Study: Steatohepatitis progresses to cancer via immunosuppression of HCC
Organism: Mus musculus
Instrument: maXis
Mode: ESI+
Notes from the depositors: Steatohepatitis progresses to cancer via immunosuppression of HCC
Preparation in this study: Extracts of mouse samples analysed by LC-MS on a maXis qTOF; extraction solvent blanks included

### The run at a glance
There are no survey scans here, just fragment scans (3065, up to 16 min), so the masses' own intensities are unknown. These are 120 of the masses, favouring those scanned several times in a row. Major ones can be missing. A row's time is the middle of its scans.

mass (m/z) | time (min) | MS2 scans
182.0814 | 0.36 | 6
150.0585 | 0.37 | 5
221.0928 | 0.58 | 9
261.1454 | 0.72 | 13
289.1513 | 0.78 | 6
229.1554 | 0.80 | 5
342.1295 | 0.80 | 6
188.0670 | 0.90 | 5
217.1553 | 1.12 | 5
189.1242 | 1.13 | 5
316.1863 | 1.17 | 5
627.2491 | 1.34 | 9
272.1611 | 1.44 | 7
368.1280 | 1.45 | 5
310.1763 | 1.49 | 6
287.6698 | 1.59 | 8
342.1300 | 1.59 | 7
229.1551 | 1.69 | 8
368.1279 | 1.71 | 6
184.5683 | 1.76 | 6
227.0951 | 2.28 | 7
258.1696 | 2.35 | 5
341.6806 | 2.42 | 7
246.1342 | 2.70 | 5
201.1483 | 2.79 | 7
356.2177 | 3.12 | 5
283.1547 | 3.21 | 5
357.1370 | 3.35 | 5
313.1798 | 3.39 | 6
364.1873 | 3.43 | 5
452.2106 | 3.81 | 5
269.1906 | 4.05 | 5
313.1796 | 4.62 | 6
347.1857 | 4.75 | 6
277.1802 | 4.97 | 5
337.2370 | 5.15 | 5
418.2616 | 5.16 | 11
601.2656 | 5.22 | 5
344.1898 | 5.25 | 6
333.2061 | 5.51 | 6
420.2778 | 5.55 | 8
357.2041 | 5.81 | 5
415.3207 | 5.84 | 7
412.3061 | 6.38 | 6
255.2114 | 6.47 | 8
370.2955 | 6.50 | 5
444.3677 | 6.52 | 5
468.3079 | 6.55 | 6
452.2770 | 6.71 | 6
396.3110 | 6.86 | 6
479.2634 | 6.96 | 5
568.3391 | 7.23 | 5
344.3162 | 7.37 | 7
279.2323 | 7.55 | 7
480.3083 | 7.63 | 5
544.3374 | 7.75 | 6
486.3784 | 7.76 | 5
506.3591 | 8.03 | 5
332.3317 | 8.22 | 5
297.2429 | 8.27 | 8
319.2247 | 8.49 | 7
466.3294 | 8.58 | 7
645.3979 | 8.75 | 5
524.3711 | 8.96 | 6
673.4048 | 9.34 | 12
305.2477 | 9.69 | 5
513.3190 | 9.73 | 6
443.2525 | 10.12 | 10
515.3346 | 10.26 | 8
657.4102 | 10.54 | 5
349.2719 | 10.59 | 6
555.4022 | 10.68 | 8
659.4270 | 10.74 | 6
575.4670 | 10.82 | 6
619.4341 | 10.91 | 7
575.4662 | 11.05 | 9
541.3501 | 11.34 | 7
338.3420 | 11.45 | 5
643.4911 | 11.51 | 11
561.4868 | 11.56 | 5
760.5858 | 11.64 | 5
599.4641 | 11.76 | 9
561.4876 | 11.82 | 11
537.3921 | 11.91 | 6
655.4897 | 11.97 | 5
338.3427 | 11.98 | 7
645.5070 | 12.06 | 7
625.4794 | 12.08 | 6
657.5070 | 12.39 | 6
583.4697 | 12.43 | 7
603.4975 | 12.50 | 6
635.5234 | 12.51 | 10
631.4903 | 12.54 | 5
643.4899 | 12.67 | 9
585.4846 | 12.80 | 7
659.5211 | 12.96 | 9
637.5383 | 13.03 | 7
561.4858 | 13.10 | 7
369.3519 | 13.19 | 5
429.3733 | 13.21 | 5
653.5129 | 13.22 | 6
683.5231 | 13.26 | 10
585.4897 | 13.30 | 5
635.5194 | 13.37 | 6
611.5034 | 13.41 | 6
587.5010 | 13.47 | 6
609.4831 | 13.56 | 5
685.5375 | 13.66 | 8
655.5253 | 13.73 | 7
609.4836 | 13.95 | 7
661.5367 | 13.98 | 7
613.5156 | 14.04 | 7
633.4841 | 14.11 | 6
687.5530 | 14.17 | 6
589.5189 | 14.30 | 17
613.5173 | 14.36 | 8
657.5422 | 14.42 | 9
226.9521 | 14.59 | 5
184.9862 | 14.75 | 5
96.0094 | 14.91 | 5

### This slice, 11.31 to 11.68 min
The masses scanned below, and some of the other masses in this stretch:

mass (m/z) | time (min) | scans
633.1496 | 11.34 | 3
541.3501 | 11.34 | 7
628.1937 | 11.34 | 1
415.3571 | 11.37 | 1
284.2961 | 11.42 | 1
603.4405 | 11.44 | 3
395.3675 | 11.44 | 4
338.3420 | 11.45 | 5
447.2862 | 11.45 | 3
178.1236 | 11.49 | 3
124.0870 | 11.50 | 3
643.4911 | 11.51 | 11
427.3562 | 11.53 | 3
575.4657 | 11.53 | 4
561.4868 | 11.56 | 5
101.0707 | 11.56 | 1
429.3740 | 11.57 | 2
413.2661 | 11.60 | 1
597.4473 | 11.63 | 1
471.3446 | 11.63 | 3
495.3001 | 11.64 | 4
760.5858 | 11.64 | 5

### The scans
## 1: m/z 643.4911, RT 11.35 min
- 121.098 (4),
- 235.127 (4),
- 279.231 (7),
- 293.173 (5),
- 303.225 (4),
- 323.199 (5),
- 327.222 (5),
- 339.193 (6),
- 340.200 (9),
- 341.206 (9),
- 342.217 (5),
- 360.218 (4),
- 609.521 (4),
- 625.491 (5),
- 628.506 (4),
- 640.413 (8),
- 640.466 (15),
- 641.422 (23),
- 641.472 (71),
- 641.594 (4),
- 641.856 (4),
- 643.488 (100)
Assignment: Ion formula probably C38H68NaO6+. This scan alone may not settle the call.

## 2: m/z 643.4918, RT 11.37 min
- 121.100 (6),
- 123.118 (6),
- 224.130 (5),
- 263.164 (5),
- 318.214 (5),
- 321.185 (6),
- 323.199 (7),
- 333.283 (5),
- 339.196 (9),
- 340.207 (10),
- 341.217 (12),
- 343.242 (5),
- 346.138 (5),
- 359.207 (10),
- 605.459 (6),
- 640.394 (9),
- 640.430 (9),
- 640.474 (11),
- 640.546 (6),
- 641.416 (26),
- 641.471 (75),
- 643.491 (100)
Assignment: Ion formula probably C38H68NaO6+. This scan alone may not settle the call.

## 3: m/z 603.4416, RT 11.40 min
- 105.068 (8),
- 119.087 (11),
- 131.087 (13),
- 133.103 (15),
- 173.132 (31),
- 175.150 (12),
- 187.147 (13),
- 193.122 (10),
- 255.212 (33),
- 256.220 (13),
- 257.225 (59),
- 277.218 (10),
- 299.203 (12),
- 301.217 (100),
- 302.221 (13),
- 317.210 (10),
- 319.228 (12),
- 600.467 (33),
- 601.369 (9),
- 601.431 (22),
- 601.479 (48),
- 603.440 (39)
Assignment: Ion formula probably C40H59O4+. Estimated probability 0.84.
Assigned peaks: 173.132 = C13H17+; 187.147 = C14H19+; 193.122 = C12H17O2+; 255.212 = C19H27+; 256.220 = C19H28+•; 257.225 = C19H29+; 277.218 = C18H29O2+; 301.217 = C20H29O2+; 317.210 = C20H29O3+; 319.228 = C20H31O3+; 603.440 = precursor

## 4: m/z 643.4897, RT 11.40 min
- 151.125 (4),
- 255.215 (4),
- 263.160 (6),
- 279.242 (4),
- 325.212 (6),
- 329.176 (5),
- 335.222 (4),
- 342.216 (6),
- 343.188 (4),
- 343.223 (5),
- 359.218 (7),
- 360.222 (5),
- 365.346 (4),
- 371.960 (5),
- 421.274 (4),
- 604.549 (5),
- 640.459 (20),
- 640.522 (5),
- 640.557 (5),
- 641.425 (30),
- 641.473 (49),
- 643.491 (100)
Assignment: Ion formula probably C38H68NaO6+.

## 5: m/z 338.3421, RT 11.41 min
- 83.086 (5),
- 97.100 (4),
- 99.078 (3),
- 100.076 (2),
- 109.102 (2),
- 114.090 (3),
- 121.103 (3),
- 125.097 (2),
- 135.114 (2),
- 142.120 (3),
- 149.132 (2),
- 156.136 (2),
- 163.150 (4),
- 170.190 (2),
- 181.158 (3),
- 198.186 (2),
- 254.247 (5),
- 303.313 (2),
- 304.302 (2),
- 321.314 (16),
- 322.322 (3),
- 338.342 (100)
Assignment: A weak lead: FA 22:1 amide, C22H43NO, [M+H]+. Estimated probability 0.58.
Assigned peaks: 83.086 = C6H11+; 97.100 = C7H13+; 100.076 = C5H10NO+; 109.102 = C8H13+; 125.097 = C8H13O+; 149.132 = C11H17+; 170.190 = C11H24N+; 181.158 = C12H21O+; 198.186 = C12H24NO+; 254.247 = C16H32NO+; 304.302 = C21H38N+; 321.314 = C22H41O+; 338.342 = precursor

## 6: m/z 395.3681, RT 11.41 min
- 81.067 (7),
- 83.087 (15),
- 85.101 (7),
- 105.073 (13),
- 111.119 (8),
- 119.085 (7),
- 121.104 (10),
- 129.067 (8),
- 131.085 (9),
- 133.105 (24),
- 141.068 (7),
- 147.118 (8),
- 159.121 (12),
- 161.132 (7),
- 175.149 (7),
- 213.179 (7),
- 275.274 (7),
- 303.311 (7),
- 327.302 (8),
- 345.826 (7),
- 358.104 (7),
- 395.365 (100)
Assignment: Ion formula probably C29H47+. This scan alone may not settle the call.

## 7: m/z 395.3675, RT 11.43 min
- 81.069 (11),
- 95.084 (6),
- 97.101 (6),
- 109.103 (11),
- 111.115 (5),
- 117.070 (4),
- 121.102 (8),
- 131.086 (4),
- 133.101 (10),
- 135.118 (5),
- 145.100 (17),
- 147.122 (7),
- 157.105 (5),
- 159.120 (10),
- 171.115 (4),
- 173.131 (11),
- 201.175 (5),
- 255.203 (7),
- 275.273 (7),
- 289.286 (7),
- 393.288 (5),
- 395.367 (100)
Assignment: Ion formula probably C29H47+.

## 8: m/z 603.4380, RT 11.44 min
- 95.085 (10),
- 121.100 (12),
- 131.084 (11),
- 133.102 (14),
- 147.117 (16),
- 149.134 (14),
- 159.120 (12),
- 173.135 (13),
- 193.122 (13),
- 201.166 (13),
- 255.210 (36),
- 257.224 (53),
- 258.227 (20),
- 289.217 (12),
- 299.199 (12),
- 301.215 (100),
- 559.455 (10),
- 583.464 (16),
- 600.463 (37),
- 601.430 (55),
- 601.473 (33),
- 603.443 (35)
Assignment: Ion formula probably C40H59O4+. This scan alone may not settle the call.

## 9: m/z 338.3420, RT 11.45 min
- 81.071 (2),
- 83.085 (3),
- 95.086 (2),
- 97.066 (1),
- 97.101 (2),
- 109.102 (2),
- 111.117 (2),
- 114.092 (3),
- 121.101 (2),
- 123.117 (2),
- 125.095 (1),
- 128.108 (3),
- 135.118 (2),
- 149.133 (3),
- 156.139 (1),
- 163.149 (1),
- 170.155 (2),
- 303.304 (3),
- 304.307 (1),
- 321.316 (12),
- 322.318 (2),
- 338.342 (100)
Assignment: A weak lead: FA 22:1 amide, C22H43NO, [M+H]+. Estimated probability 0.50.
Assigned peaks: 81.071 = C6H9+; 83.085 = C6H11+; 95.086 = C7H11+; 97.101 = C7H13+; 109.102 = C8H13+; 111.117 = C8H15+; 114.092 = C6H12NO+; 121.101 = C9H13+; 123.117 = C9H15+; 135.118 = C10H15+; 149.133 = C11H17+; 156.139 = C9H18NO+; 170.155 = C10H20NO+; 303.304 = C22H39+; 321.316 = C22H41O+; 338.342 = precursor

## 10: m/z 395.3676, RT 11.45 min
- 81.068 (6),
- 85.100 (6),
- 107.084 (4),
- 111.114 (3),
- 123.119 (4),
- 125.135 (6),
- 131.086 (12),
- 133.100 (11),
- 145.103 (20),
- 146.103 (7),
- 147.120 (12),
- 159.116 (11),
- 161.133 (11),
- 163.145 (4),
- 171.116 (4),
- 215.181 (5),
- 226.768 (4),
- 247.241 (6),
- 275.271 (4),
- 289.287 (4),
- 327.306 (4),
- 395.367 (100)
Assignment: Ion formula probably C29H47+.

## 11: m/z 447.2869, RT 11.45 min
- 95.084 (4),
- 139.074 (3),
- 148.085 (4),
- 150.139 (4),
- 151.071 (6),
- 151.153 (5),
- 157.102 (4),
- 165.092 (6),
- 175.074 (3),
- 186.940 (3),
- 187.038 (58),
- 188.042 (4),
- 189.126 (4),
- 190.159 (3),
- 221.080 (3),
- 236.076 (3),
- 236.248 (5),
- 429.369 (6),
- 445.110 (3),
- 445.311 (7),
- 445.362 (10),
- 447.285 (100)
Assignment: Low-mass fragments fit 165.092 C10H13O2+, 157.102 C12H13+. No formula scored well. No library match.

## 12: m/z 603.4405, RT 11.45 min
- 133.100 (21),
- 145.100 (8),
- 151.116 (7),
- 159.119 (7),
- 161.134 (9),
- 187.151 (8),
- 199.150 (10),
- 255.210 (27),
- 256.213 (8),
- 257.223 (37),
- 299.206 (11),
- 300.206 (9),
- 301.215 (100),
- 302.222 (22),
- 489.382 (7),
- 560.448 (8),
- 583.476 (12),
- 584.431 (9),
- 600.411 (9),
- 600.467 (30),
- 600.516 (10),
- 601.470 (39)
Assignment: Ion formula probably C40H59O4+.

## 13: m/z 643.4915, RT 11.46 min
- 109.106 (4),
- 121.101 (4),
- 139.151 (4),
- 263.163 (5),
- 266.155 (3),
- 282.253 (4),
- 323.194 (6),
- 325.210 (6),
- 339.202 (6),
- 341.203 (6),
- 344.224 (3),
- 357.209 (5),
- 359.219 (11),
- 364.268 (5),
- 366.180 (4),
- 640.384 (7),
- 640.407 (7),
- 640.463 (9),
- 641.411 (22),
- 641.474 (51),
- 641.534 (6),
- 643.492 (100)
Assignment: Ion formula probably C38H68NaO6+. This scan alone may not settle the call.

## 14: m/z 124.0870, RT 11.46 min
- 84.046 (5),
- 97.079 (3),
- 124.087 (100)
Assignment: Ion formula C6H10N3+; adduct and structure open. This scan alone may not settle the call.

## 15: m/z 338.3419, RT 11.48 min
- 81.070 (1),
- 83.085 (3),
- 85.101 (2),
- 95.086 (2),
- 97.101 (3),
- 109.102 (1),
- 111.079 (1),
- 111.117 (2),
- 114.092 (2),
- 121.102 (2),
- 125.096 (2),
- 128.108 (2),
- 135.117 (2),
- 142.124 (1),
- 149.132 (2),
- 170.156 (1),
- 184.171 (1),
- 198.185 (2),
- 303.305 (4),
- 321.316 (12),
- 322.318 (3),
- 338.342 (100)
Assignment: FA 22:1 amide, C22H43NO, [M+H]+ (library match). Double-bond position and branching are not determined.
Assigned peaks: 81.070 = C6H9+; 83.085 = C6H11+; 85.101 = C6H13+; 95.086 = C7H11+; 97.101 = C7H13+; 109.102 = C8H13+; 111.079 = C7H11O+; 111.117 = C8H15+; 114.092 = C6H12NO+; 121.102 = C9H13+; 125.096 = C8H13O+; 128.108 = C7H14NO+; 135.117 = C10H15+; 149.132 = C11H17+; 184.171 = C11H22NO+; 198.185 = C12H24NO+; 303.305 = C22H39+; 321.316 = C22H41O+; 338.342 = precursor

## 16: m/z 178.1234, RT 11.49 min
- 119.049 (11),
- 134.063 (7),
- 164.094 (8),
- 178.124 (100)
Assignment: Ion formula C11H16NO+; adduct and structure open. This scan alone may not settle the call.

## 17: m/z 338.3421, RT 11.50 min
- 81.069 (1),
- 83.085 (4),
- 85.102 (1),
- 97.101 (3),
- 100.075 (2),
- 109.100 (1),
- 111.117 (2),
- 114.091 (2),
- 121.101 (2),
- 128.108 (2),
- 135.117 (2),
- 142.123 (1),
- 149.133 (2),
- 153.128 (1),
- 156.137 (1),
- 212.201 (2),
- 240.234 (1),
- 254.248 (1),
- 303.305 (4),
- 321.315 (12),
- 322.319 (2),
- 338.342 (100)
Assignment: FA 22:1 amide, C22H43NO, [M+H]+ (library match).
Assigned peaks: 81.069 = C6H9+; 83.085 = C6H11+; 85.102 = C6H13+; 97.101 = C7H13+; 100.075 = C5H10NO+; 111.117 = C8H15+; 114.091 = C6H12NO+; 121.101 = C9H13+; 128.108 = C7H14NO+; 135.117 = C10H15+; 142.123 = C8H16NO+; 149.133 = C11H17+; 153.128 = C10H17O+; 212.201 = C13H26NO+; 254.248 = C16H32NO+; 303.305 = C22H39+; 321.315 = C22H41O+; 338.342 = precursor

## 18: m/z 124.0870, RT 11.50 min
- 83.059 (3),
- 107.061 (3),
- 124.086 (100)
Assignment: Ion formula C6H10N3+; adduct and structure open. This scan alone may not settle the call.

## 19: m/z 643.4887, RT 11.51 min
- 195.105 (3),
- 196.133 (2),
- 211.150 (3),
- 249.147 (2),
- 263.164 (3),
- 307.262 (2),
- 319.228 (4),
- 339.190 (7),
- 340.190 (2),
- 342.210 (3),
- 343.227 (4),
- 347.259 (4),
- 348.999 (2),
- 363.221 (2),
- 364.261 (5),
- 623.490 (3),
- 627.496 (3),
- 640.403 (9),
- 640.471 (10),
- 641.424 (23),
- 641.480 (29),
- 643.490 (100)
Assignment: Ion formula probably C38H68NaO6+. This scan alone may not settle the call.

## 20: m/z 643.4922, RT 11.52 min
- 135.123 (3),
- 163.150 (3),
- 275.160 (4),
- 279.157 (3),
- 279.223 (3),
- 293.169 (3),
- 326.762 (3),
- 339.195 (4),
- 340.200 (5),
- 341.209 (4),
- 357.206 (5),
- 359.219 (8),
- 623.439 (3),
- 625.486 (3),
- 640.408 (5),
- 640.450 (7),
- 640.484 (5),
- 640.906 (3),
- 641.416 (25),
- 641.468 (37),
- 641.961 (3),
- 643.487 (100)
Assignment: Ion formula probably C38H68NaO6+. This scan alone may not settle the call.

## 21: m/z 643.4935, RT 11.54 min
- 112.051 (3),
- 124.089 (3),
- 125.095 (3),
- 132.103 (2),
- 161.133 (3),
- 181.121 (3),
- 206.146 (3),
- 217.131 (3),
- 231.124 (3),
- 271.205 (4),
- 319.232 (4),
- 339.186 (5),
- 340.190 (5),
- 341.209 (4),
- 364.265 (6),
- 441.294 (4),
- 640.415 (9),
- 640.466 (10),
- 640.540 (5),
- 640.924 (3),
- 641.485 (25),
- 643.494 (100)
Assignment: Ion formula probably C38H68NaO6+. This scan alone may not settle the call.

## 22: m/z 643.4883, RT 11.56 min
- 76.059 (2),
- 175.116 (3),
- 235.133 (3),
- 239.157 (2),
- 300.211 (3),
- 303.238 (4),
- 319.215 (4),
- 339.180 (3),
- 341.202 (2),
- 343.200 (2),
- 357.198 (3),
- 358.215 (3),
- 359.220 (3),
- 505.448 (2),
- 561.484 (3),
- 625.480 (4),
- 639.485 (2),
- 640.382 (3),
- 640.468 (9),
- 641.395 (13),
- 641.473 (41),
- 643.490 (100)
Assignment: Ion formula probably C38H68NaO6+. This scan alone may not settle the call.

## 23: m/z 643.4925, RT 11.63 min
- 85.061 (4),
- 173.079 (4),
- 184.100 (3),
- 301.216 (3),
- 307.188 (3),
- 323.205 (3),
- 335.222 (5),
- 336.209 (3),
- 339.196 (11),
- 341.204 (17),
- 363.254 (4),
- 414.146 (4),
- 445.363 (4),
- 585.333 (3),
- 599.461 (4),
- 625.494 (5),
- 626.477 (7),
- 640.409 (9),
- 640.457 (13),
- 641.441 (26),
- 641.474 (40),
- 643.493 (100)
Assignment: Ion formula probably C38H68NaO6+. This scan alone may not settle the call.

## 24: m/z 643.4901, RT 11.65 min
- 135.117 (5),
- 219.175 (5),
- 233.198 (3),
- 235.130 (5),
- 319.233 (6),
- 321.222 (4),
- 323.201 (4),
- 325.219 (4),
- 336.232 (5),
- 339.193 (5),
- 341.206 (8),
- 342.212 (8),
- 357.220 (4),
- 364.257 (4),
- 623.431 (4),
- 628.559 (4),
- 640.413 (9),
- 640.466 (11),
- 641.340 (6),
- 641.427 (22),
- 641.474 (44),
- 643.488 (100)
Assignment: Ion formula probably C38H68NaO6+. This scan alone may not settle the call.

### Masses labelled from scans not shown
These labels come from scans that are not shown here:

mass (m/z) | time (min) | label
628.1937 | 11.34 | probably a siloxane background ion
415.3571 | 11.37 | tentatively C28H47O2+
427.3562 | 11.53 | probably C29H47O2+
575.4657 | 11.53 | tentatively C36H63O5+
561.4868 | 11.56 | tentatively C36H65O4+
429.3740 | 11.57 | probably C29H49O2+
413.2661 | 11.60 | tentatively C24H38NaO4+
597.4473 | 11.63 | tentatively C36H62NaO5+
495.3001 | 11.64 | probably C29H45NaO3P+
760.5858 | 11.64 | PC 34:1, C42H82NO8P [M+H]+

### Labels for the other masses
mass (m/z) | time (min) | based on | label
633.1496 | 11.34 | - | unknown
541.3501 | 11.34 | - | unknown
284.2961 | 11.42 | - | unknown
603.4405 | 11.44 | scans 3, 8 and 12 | tentatively C40H59O4+
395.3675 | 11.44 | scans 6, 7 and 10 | tentatively C29H47+
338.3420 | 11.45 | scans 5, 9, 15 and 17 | putatively FA 22:1 amide, C22H43NO [M+H]+, usually a lab contaminant
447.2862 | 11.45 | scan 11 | unknown
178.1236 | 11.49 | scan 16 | probably C11H16NO+
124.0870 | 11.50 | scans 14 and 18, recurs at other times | probably C6H10N3+ (perhaps background, or a peak's tail)
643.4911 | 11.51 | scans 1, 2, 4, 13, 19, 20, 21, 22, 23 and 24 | tentatively C38H68NaO6+
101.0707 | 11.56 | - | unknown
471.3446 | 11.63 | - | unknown